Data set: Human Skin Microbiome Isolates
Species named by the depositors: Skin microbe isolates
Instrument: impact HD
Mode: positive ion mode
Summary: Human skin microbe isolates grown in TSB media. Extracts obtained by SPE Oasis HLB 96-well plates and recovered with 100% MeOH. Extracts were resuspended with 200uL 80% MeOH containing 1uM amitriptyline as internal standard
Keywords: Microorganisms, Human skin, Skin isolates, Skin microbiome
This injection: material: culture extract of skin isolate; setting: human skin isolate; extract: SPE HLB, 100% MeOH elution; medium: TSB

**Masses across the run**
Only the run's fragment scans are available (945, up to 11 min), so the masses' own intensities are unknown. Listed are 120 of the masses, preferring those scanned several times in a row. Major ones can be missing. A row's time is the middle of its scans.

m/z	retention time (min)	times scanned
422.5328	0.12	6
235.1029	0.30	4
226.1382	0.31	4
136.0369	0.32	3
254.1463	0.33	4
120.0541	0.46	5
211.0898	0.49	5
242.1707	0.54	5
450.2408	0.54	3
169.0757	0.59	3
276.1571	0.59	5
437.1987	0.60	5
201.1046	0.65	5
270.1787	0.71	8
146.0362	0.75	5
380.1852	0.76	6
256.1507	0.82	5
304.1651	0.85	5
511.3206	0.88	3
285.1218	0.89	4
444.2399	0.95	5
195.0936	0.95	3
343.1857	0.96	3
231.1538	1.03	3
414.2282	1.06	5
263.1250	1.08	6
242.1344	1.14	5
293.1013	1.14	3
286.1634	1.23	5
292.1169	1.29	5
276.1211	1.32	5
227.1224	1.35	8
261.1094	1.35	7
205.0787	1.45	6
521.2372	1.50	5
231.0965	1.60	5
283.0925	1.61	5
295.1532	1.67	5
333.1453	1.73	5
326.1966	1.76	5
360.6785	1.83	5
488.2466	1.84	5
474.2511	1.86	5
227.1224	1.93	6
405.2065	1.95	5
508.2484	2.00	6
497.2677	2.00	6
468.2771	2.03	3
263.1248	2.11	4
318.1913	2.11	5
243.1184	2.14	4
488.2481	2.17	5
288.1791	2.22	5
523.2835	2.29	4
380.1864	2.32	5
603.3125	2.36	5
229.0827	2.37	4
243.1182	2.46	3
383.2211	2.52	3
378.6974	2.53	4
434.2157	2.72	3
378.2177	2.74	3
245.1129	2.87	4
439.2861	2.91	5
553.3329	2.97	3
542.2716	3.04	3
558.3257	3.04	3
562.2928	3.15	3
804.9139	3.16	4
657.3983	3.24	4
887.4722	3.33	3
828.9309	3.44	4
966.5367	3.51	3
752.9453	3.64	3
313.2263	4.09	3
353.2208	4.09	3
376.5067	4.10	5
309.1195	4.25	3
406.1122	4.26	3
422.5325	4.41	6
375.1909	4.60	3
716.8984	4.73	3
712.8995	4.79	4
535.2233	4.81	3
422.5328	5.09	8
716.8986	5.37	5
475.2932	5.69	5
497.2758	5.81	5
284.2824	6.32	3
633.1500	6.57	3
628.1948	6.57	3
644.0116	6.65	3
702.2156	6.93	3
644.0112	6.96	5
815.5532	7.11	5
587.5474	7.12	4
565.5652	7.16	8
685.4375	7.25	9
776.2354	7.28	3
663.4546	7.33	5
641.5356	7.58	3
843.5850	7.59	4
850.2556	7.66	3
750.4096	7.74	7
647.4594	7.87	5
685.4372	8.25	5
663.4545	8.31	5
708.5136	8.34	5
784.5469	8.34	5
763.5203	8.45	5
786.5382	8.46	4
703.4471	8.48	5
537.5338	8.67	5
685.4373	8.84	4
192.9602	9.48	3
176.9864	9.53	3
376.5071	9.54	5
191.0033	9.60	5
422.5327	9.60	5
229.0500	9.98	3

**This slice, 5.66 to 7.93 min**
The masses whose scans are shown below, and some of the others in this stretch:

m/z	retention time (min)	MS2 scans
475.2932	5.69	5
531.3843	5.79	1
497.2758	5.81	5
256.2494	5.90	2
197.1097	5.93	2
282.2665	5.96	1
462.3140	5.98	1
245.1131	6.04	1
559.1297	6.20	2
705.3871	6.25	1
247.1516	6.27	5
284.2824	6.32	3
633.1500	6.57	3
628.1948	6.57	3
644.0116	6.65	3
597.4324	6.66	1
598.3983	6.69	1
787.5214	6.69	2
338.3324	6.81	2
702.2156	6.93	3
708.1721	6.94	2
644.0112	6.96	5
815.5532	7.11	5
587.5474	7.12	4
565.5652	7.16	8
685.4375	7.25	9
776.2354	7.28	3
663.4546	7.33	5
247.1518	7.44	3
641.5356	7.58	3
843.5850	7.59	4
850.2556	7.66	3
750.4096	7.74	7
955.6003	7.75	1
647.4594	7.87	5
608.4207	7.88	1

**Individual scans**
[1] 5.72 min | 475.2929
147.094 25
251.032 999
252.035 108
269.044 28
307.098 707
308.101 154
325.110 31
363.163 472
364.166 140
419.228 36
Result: Tentative composition C26H35N8O+. Another ion of the same compound would help confirm this. Much of the strong signal is not assigned to this ion.

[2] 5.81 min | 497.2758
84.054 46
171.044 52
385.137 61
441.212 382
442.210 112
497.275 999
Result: Tentative composition C27H37N4O5+. A better scan would help confirm this.

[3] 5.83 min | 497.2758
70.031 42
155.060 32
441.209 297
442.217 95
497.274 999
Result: Tentative composition C27H37N4O5+. A better scan would help confirm this.

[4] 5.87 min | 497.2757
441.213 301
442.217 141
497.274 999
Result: Tentative composition C27H37N4O5+. A better scan would help confirm this. Confidence 0.69.
Assigned peaks:
- 497.274 C27H37N4O5+ (precursor)
- 441.213 C23H29N4O5+ loss of C4H8

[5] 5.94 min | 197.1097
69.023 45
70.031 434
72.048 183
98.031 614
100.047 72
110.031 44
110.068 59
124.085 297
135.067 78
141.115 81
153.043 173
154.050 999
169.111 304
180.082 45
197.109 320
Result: Unassigned.

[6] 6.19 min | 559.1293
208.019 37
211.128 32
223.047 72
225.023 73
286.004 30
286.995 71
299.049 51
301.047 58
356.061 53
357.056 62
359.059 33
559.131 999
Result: Tentative composition C26H25ClN6NaO3S+. A better scan would help confirm this. Confidence 0.69.
Assigned peaks:
- 559.131 C26H25ClN6NaO3S+ (precursor)
- 211.128 C6H16N6NaO+
Chance of each structure for C26H25ClN6O3S [M+Na]+:
- N#CCCN(C1CCCC1)S(=O)(=O)c1ccc(Nc2ncc3c(n2)-c2ccc(Cl)cc2NC(=O)C3)cc1: 0.08
- [C-]#[N+]CCN(C1CCCC1)S(=O)(=O)c1ccc(Nc2ncc3c(n2)-c2ccc(Cl)cc2NC(=O)C3)cc1: 0.03
- none of these: 0.89

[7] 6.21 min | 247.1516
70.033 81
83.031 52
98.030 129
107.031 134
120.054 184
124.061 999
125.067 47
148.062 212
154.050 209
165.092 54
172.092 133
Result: Not annotated.

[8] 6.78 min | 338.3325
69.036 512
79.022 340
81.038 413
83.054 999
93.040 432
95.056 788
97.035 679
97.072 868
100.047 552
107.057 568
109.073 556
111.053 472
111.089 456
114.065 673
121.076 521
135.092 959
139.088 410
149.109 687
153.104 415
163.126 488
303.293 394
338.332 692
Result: Low-mass fragments fit 121.076 C7H9N2+.

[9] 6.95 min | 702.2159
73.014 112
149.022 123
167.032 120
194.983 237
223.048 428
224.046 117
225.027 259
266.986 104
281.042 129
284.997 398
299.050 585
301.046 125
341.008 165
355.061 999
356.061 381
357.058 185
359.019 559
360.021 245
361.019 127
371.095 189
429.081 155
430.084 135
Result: Ranked ion formulas (unconfirmed): C33H40N3O10S2+ 0.14.

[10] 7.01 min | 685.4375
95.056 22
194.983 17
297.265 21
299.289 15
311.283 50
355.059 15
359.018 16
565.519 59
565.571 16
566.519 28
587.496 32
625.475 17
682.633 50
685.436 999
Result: Composition C42H63NaO4P+; not identified further. Another ion of the same compound would help confirm this.

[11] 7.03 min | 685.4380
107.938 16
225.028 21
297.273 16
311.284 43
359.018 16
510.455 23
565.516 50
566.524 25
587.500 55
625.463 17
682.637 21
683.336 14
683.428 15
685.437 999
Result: Tentative composition C37H67O7P2+. A better scan would help confirm this.

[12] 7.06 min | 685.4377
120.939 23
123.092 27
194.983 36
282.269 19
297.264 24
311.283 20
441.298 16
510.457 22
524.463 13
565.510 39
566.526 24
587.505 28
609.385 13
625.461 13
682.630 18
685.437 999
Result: Tentative composition C37H67O7P2+. A better scan would help confirm this.

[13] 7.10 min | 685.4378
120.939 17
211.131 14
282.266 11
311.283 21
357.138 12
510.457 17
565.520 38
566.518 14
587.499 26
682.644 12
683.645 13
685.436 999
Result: Tentative composition C37H67O7P2+. A better scan would help confirm this.

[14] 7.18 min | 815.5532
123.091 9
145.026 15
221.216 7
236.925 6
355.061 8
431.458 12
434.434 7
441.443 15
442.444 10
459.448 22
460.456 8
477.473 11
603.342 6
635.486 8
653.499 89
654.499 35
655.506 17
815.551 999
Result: Precursor loses C6H10O5 to 653.499. Low-mass fragments fit 123.091 C7H11N2+.

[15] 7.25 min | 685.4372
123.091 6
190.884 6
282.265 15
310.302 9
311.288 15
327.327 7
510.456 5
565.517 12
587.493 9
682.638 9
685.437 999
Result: Tentative composition C37H67O7P2+. A better scan would help confirm this.

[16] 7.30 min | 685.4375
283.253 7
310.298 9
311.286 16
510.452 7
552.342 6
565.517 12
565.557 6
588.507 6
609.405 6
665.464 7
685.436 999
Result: Tentative composition C37H67O7P2+. A better scan would help confirm this.

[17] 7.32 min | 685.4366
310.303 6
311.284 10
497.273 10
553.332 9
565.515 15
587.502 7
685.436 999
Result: Composition C42H63NaO4P+; not identified further. Another ion of the same compound would help confirm this.

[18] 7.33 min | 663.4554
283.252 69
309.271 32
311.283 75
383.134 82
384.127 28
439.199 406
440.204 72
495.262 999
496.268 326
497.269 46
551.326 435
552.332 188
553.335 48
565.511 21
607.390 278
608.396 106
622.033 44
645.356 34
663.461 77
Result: Composition C42H64O4P+; not identified further. A better scan would help confirm this.

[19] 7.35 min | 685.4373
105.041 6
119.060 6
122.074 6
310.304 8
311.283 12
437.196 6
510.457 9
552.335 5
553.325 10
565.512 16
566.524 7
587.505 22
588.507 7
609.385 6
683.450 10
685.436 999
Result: Composition C42H63NaO4P+; not identified further. Another ion of the same compound would help confirm this.

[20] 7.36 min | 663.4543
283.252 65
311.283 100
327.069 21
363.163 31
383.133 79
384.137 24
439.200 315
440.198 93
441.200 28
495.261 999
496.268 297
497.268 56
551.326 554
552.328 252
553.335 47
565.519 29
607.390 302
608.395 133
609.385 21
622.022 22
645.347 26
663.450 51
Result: Composition C42H64O4P+; not identified further. A better scan would help confirm this.

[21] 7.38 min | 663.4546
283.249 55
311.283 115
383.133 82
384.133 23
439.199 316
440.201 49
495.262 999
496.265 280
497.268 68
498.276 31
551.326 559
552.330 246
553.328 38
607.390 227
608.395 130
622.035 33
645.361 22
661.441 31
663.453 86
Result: Composition C42H64O4P+; not identified further. A better scan would help confirm this.

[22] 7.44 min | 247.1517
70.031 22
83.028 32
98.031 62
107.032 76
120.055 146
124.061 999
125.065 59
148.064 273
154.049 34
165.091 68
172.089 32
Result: Unknown.

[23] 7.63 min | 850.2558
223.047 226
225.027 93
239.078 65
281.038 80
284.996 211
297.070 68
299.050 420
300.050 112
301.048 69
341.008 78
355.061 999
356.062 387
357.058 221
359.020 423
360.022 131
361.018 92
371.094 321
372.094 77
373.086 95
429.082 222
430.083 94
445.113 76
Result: Tentative composition C42H44NO18+. Another ion of the same compound would help confirm this. Confidence 0.78.
Assigned peaks:
- 445.113 C22H21O10+
- 429.082 C21H17O10+
- 361.018 C16H9O10+
- 300.050 C15H10NO6+
- 284.996 C6H7NO12+•
- 223.047 C10H9NO5+•

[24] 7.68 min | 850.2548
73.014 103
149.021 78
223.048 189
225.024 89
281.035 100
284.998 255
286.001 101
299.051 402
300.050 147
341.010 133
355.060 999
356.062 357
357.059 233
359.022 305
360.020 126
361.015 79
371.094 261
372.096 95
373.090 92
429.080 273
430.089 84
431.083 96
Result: Tentative composition C42H44NO18+. Another ion of the same compound would help confirm this. Confidence 0.78.
Assigned peaks:
- 431.083 C17H19O13+
- 360.020 C12H10NO12+
- 300.050 C15H10NO6+
- 225.024 C6H9O9+
- 223.048 C10H9NO5+•

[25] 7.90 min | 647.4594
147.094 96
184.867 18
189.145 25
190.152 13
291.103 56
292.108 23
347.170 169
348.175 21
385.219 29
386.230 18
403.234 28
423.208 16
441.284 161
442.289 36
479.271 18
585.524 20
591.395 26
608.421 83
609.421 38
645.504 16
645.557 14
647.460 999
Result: Tentative composition C42H64O3P+. This spectrum alone may not be enough to confirm it.

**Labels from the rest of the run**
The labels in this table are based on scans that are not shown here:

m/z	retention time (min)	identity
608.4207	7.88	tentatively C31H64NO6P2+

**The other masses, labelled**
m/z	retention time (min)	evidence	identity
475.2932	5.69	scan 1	tentatively C26H35N8O+ (the spectrum may be mixed)
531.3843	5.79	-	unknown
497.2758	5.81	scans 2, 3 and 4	tentatively C27H37N4O5+
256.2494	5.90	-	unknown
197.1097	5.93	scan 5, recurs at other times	unknown (perhaps background, or a peak's tail)
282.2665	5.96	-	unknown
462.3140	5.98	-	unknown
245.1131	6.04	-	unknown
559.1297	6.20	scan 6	tentatively C26H25ClN6NaO3S+
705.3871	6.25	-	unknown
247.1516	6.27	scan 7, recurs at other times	unknown (perhaps background, or a peak's tail)
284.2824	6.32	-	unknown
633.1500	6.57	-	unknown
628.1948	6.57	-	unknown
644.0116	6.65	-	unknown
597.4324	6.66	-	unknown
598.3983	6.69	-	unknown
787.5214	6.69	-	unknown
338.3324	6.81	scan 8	unknown
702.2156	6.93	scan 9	unknown
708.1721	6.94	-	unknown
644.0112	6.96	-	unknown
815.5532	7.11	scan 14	unknown
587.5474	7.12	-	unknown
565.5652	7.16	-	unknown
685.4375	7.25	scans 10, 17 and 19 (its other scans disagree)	probably C42H63NaO4P+
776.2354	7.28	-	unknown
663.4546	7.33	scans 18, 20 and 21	probably C42H64O4P+
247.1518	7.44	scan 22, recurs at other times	unknown (perhaps background, or a peak's tail)
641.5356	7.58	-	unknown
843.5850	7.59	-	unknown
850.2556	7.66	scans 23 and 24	tentatively C42H44NO18+
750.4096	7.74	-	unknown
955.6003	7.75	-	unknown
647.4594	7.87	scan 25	tentatively C42H64O3P+